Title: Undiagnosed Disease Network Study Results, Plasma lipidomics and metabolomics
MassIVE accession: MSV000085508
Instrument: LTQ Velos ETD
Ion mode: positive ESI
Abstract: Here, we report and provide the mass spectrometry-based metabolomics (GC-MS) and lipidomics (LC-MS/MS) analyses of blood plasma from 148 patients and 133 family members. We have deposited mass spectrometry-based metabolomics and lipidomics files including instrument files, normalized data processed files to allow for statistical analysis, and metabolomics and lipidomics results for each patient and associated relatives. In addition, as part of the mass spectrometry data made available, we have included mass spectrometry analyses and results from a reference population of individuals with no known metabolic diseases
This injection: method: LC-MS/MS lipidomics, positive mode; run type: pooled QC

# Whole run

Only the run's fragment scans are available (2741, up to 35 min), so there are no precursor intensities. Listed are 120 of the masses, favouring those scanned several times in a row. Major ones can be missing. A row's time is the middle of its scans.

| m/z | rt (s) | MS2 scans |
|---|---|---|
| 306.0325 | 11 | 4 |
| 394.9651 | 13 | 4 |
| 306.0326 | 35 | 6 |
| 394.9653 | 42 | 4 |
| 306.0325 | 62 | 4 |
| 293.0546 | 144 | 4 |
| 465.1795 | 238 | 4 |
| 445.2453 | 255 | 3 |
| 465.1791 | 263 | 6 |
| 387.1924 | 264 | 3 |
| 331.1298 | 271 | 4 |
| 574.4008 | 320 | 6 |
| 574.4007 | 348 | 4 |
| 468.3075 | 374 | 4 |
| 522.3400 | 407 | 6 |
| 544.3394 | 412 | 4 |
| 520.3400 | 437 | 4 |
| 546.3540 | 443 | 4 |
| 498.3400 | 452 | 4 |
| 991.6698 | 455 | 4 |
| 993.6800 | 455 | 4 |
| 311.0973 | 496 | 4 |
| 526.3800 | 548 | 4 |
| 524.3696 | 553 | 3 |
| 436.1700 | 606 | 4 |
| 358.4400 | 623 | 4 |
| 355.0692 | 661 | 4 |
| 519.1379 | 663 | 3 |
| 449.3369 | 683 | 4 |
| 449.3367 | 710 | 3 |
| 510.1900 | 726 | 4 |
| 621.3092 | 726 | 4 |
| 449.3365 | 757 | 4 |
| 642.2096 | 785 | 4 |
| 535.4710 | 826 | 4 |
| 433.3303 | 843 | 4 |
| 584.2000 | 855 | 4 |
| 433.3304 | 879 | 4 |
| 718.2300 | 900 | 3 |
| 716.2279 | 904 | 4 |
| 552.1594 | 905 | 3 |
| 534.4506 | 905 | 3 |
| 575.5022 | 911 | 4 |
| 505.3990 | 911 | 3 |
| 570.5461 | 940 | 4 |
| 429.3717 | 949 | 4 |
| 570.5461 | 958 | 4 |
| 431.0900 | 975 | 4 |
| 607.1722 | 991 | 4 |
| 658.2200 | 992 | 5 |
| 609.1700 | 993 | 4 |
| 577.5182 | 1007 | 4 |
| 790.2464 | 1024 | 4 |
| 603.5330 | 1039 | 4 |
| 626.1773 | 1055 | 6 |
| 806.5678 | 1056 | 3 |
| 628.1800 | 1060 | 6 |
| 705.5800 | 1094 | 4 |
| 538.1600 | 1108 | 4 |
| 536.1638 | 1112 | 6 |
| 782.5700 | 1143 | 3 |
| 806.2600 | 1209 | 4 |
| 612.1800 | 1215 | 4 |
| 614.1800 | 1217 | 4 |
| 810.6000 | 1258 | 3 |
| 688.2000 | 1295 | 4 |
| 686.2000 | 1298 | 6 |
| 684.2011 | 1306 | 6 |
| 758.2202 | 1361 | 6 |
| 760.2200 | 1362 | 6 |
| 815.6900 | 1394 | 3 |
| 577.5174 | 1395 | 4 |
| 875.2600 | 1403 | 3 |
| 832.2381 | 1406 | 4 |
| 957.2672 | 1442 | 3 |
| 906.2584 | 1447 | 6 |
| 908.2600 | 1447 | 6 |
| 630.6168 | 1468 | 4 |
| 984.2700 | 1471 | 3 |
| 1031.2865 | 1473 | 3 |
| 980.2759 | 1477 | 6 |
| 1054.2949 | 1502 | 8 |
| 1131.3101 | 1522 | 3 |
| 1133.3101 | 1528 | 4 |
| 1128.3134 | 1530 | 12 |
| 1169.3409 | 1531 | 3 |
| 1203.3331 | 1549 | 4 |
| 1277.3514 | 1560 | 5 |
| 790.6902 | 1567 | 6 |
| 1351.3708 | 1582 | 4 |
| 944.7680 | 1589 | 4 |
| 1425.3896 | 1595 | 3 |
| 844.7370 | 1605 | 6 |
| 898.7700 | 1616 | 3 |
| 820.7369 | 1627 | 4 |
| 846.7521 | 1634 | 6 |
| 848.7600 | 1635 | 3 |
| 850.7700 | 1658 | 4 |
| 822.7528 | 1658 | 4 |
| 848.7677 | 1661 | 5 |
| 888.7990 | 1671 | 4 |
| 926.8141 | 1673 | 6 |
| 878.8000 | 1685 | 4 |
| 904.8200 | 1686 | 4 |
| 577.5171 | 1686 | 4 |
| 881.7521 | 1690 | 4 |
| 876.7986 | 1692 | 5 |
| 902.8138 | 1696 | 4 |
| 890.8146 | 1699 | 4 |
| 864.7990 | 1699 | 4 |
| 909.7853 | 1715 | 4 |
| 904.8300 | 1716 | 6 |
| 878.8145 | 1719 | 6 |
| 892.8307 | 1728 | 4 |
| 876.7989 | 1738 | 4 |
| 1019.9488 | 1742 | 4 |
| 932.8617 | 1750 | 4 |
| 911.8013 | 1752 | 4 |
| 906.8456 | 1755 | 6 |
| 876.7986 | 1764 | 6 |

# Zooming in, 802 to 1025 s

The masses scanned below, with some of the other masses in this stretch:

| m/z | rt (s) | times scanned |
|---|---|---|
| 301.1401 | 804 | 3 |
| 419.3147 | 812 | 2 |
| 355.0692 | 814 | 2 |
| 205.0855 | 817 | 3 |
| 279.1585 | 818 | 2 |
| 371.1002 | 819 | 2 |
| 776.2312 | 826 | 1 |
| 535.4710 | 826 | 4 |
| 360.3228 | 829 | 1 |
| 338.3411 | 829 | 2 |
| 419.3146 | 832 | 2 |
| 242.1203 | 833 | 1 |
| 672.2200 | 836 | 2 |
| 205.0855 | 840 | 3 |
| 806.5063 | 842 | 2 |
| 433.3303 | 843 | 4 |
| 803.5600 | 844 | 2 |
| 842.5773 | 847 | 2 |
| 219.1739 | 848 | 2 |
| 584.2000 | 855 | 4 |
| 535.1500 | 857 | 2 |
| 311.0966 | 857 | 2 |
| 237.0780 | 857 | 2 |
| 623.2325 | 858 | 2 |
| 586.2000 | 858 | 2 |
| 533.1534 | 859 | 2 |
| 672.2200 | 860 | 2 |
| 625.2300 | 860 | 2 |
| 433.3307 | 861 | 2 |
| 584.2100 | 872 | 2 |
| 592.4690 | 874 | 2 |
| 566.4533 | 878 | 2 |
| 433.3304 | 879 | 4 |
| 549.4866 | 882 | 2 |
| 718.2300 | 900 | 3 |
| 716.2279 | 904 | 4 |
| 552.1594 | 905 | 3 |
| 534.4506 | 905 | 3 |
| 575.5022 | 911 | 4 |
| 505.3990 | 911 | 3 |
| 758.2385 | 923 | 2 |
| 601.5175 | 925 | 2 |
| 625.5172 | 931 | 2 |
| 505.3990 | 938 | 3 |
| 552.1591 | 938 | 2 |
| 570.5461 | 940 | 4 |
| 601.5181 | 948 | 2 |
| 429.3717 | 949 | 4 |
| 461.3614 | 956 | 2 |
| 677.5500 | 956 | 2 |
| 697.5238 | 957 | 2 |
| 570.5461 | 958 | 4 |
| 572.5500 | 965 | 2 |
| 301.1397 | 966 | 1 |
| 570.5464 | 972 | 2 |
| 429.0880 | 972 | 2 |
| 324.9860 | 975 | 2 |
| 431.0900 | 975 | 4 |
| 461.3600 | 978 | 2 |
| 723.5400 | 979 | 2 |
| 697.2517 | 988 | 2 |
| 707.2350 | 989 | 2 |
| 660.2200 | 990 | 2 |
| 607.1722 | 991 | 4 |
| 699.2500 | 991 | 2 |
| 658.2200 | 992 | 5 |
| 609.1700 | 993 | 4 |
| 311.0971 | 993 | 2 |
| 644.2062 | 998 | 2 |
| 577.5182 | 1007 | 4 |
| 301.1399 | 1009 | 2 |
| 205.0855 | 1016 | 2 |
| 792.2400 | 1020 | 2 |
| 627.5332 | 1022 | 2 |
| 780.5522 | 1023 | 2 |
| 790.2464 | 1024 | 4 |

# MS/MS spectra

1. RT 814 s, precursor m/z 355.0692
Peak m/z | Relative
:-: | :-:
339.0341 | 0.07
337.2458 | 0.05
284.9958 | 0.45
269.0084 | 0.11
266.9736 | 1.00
Likely inorganic or metal-containing ion. This scan alone may not settle the call.

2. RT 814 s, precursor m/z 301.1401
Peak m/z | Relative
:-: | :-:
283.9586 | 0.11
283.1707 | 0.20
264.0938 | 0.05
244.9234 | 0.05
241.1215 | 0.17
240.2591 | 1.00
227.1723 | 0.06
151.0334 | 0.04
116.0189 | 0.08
Tentative composition C16H22NaO4+. Some main peaks are unassigned, so the spectrum may be mixed.

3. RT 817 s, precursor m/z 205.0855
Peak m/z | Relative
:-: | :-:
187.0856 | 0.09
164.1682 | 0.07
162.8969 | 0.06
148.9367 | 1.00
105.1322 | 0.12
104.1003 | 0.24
The ion is C12H13O3+. May be an in-source fragment. Some main peaks are unassigned, so the spectrum may be mixed.

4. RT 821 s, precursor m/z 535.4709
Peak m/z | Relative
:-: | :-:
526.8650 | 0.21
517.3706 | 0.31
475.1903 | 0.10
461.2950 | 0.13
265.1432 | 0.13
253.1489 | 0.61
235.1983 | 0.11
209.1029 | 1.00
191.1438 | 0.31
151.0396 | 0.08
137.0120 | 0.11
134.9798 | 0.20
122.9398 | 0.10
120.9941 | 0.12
The ion is C34H63O4+. This scan alone may not settle the call. Some main peaks are unassigned, so the spectrum may be mixed.

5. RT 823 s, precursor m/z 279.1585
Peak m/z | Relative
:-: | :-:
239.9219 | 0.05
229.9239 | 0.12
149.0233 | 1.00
C16H23O4+; most likely C16H22O4 as [M+H]+. No structure assigned. Likely class: Benzene and substituted derivatives.
Peak formulas, by exact mass:
  149.0233: C8H5O3+ (loss of C8H18O)

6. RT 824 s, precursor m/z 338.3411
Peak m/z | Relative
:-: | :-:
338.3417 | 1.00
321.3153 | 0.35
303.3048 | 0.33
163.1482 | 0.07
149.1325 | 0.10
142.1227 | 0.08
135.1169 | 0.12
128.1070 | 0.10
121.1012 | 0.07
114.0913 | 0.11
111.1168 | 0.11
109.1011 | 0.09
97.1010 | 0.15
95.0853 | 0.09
[M+H]+ of FA 22:1 amide, C22H43NO; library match, given at the level the spectrum supports. Class: fatty acid amide.
Peak formulas, by exact mass:
  338.3417: C22H44NO+ precursor
  321.3153: C22H41O+ (loss of NH3)
  303.3048: C22H39+ (loss of H2O + NH3)
  163.1482: C12H19+
  149.1325: C11H17+
  142.1227: C8H16NO+ (loss of C14H28)
  135.1169: C10H15+
  128.1070: C7H14NO+
  121.1012: C9H13+
  114.0913: C6H12NO+
  111.1168: C8H15+
  109.1011: C8H13+
  97.1010: C7H13+

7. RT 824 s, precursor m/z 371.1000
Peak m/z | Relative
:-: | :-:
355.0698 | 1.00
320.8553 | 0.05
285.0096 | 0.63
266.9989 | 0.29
Likely siloxane background ion.

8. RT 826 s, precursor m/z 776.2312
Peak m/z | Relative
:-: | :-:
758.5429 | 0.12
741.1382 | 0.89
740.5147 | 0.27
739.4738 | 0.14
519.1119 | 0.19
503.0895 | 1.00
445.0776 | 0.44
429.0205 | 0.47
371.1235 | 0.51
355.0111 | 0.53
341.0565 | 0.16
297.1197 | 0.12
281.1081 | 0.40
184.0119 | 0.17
Likely siloxane background ion. This scan alone may not settle the call.

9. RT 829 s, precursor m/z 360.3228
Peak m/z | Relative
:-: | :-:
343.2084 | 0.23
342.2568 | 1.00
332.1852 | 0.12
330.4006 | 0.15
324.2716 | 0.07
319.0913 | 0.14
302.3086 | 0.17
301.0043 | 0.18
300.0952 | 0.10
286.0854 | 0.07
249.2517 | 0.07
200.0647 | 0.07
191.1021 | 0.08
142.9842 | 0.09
Appears at about the same time as scan 6, and the two masses fit one molecule, C22H43NO, as [M+H]+ there and [M+Na]+ here. So this ion is probably C22H43NNaO+.

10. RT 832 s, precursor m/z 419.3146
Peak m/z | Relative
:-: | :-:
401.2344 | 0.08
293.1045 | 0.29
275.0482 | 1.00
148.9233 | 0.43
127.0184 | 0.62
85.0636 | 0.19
The ion is C26H43O4+. This scan alone may not settle the call. Some main peaks are unassigned, so the spectrum may be mixed.

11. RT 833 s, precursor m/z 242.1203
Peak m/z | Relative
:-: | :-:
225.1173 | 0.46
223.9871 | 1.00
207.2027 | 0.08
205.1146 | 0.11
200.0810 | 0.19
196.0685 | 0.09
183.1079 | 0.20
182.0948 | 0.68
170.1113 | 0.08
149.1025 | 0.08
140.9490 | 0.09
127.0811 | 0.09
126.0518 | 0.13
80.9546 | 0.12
Tentative composition C12H20NO2S+. This scan alone may not settle the call. Some main peaks are unassigned, so the spectrum may be mixed.

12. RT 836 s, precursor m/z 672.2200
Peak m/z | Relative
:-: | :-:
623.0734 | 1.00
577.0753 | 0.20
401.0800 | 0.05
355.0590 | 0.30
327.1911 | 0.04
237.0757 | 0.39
Likely siloxane background ion. This scan alone may not settle the call.

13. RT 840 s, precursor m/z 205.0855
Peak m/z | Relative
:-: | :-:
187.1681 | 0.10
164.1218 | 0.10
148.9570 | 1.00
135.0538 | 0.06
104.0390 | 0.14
The ion is C12H13O3+. This scan alone may not settle the call. Some main peaks are unassigned, so the spectrum may be mixed.

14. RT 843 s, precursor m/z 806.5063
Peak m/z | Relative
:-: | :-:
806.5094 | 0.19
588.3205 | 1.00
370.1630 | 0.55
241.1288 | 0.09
C48H69N3NaO6+; most likely C48H69N3O6 as [M+Na]+. No structure assigned. Likely class: Benzene and substituted derivatives. This scan alone may not settle the call.
Peak formulas, by exact mass:
  806.5094: C48H69N3NaO6+ precursor
  588.3205: C36H43N3NaO3+
  370.1630: C19H25NNaO5+

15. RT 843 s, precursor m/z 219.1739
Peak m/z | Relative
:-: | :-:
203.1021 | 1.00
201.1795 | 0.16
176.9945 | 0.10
Tentative composition C15H23O+. This scan alone may not settle the call. Some main peaks are unassigned, so the spectrum may be mixed.

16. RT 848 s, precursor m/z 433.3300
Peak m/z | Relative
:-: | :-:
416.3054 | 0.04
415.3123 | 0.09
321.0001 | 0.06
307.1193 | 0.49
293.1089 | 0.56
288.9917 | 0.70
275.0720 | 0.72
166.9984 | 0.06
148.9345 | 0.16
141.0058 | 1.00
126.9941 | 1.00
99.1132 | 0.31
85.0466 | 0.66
Tentative composition C27H45O4+. This scan alone may not settle the call. Some main peaks are unassigned, so the spectrum may be mixed.

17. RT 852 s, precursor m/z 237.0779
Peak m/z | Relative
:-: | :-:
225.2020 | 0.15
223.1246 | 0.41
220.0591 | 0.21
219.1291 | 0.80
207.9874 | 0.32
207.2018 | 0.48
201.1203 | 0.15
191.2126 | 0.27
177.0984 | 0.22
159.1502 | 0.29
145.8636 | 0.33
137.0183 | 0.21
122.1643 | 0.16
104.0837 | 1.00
Tentative composition C12H14ClN2O+. This scan alone may not settle the call. Some main peaks are unassigned, so the spectrum may be mixed.

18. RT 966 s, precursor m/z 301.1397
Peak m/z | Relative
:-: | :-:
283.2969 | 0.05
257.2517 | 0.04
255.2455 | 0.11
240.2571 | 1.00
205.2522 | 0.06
The ion is C16H22NaO4+. This ion alone may not settle the call. Some main peaks are unassigned, so the spectrum may be mixed.

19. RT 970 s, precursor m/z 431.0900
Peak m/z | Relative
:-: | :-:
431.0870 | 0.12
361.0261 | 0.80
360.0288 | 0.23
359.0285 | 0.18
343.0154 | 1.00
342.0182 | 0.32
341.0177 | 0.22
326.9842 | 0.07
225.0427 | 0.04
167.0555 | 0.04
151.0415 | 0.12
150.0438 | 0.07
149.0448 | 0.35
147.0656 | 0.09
Likely inorganic or metal-containing ion. This scan alone may not settle the call.

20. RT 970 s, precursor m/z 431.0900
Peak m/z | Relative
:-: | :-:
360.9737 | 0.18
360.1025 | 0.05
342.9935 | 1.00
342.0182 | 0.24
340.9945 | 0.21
Likely inorganic or metal-containing ion. This scan alone may not settle the call.

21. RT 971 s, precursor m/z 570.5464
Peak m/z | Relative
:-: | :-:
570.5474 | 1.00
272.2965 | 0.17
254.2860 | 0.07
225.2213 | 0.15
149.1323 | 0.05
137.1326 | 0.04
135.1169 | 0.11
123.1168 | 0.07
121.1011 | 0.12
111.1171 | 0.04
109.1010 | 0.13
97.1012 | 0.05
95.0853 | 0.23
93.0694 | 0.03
By mass alone: 149.1323 C11H17+, 137.1326 C10H17+, 135.1169 C10H15+, 123.1168 C9H15+, 121.1011 C9H13+, 111.1171 C8H15+, 109.1010 C8H13+, 97.1012 C7H13+, 95.0853 C7H11+, 93.0694 C7H9+. Formula: undetermined. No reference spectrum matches.

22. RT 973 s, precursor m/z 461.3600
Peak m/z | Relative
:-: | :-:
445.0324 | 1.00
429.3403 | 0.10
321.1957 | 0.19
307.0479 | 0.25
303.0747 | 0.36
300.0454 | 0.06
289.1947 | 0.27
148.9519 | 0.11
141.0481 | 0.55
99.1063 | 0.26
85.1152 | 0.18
Tentative composition C29H49O4+. This scan alone may not settle the call. Some main peaks are unassigned, so the spectrum may be mixed.

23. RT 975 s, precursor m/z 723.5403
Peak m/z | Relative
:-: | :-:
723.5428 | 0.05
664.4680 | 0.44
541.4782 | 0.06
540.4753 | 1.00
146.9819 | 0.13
Tentatively the lipid SM 34:2;O2 (C39H77N2O6P, [M+Na]+).
Peak formulas, by exact mass:
  723.5428: C39H77N2NaO6P+ precursor
  664.4680: C36H68NNaO6P+ (loss of C3H9N)
  146.9819: C2H5NaO4P+

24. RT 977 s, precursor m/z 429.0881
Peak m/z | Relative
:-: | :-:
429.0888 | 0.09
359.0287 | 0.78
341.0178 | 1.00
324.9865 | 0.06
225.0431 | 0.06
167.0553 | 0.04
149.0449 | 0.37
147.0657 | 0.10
Likely siloxane background ion.

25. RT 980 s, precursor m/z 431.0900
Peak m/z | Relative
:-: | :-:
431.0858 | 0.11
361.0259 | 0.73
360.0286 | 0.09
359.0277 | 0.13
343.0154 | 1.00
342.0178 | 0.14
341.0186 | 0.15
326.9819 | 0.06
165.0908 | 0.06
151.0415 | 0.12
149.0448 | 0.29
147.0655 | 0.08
Likely inorganic or metal-containing ion. This scan alone may not settle the call.

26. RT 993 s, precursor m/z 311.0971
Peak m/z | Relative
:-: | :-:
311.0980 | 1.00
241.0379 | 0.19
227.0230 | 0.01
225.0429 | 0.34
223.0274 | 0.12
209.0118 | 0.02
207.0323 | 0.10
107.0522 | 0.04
Likely siloxane background ion.

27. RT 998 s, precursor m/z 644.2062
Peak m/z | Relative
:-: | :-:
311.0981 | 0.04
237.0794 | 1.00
Ranked ion formulas (unconfirmed): C26H40NNaO14P+ 0.23. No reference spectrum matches.

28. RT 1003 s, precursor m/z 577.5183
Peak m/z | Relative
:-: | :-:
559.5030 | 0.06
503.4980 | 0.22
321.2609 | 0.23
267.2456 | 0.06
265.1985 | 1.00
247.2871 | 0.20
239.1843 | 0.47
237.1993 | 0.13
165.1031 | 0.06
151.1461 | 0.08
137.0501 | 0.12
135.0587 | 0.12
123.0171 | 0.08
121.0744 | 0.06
The ion is C37H69O4+. This scan alone may not settle the call. Some main peaks are unassigned, so the spectrum may be mixed.

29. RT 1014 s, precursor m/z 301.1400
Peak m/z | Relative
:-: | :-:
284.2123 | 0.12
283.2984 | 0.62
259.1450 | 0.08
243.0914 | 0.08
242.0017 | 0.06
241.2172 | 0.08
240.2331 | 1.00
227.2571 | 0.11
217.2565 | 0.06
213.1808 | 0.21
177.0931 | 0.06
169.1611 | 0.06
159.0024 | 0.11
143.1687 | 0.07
The ion is C16H22NaO4+. This ion alone may not settle the call. Some main peaks are unassigned, so the spectrum may be mixed.

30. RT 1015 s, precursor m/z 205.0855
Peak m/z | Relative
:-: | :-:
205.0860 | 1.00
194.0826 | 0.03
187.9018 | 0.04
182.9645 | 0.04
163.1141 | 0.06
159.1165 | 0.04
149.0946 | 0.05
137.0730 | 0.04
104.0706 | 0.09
Tentative composition C12H13O3+. This scan alone may not settle the call.

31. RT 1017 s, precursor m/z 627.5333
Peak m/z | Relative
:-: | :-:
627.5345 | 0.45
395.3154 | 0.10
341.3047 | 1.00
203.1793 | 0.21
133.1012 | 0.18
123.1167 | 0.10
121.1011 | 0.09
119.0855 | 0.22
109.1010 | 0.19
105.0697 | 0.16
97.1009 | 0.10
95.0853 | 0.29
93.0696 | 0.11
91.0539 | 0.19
Tentative composition C41H71O4+.
Peak formulas, by exact mass:
  627.5345: C41H71O4+ precursor
  395.3154: C24H43O4+
  341.3047: C21H41O3+
  203.1793: C15H23+
  133.1012: C10H13+
  123.1167: C9H15+
  121.1011: C9H13+
  119.0855: C9H11+
  109.1010: C8H13+
  105.0697: C8H9+
  97.1009: C7H13+
  95.0853: C7H11+
  93.0696: C7H9+
  91.0539: C7H7+

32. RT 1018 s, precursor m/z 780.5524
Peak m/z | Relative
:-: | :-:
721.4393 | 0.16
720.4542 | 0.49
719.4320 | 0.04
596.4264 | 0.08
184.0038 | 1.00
Tentative composition C44H79NO8P+. This scan alone may not settle the call.

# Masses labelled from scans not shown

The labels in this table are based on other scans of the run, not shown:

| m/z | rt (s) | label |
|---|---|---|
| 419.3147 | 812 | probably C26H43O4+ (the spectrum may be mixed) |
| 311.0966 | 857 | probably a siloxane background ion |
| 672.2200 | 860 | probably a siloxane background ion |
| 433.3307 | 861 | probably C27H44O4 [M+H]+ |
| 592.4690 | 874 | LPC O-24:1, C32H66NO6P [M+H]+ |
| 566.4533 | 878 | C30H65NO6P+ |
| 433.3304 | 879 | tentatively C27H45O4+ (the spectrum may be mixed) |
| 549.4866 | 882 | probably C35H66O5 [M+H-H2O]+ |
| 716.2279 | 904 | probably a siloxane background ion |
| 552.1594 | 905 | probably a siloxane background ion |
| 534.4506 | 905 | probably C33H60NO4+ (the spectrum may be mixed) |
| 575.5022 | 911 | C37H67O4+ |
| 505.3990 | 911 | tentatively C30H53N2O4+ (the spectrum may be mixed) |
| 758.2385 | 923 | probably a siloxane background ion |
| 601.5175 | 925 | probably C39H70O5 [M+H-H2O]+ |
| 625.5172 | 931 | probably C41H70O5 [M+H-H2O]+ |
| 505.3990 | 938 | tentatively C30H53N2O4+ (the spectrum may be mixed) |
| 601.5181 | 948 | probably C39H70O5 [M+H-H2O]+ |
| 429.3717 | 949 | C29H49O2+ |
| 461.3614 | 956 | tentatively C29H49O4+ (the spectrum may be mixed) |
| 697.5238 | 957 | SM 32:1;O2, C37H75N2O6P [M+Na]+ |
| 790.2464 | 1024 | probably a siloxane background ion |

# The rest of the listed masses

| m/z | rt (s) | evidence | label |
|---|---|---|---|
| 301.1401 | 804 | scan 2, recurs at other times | tentatively C16H22NaO4+ (the spectrum may be mixed) (perhaps background, or a peak's tail) |
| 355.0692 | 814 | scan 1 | probably an inorganic or metal-containing ion |
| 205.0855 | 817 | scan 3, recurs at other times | probably C12H13O3+ (the spectrum may be mixed) (perhaps background, or a peak's tail) |
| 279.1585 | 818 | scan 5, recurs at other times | probably C16H22O4 [M+H]+ (perhaps background, or a peak's tail) |
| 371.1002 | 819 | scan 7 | probably a siloxane background ion |
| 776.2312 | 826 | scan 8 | probably a siloxane background ion |
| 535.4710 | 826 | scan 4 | probably C34H63O4+ (the spectrum may be mixed) |
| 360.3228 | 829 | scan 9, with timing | probably [M+Na]+ of the molecule that gives 338.3411 (putatively FA 22:1 amide), usually a lab contaminant |
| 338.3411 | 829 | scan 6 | putatively FA 22:1 amide, C22H43NO [M+H]+, usually a lab contaminant |
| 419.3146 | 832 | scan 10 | probably C26H43O4+ (the spectrum may be mixed) |
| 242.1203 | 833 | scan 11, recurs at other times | tentatively C12H20NO2S+ (the spectrum may be mixed) (perhaps background, or a peak's tail) |
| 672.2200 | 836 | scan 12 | probably a siloxane background ion |
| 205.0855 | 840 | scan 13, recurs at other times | probably C12H13O3+ (the spectrum may be mixed) (perhaps background, or a peak's tail) |
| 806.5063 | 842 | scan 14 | probably C48H69N3O6 [M+Na]+ |
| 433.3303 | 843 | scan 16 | tentatively C27H45O4+ (the spectrum may be mixed) |
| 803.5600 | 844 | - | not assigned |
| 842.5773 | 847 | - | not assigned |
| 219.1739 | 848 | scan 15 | tentatively C15H23O+ (the spectrum may be mixed) |
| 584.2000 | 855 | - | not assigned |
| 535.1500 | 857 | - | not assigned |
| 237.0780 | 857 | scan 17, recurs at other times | tentatively C12H14ClN2O+ (the spectrum may be mixed) (perhaps background, or a peak's tail) |
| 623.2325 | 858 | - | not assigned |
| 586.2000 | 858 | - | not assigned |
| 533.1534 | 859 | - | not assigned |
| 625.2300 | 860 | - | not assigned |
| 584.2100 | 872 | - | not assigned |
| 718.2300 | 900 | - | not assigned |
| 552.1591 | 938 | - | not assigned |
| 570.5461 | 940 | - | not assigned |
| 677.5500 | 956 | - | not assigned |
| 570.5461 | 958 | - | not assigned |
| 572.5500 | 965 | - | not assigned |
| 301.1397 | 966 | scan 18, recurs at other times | probably C16H22NaO4+ (the spectrum may be mixed) (perhaps background, or a peak's tail) |
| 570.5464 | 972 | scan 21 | not assigned |
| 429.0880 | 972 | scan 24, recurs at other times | probably a siloxane background ion (perhaps background, or a peak's tail) |
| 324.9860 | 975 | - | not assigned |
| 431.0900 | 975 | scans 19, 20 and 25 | probably an inorganic or metal-containing ion |
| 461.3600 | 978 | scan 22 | tentatively C29H49O4+ (the spectrum may be mixed) |
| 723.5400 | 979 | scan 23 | tentatively SM 34:2;O2, C39H77N2O6P [M+Na]+ |
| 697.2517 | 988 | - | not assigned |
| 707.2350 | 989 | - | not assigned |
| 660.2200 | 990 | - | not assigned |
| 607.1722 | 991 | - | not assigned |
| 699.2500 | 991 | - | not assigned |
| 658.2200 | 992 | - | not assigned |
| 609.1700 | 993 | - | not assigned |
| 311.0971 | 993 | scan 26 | probably a siloxane background ion |
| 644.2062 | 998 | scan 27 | not assigned |
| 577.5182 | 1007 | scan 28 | probably C37H69O4+ (the spectrum may be mixed) |
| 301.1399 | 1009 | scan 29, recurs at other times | probably C16H22NaO4+ (the spectrum may be mixed) (perhaps background, or a peak's tail) |
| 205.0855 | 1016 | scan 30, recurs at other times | tentatively C12H13O3+ (perhaps background, or a peak's tail) |
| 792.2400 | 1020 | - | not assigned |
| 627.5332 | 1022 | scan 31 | tentatively C41H71O4+ |
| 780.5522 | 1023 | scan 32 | tentatively C44H79NO8P+ |

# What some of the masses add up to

- At 829 s, 2 masses probably come from one molecule, putatively FA 22:1 amide (C22H43NO), usually a lab contaminant: 338.3411 [M+H]+ and 360.3228 [M+Na]+.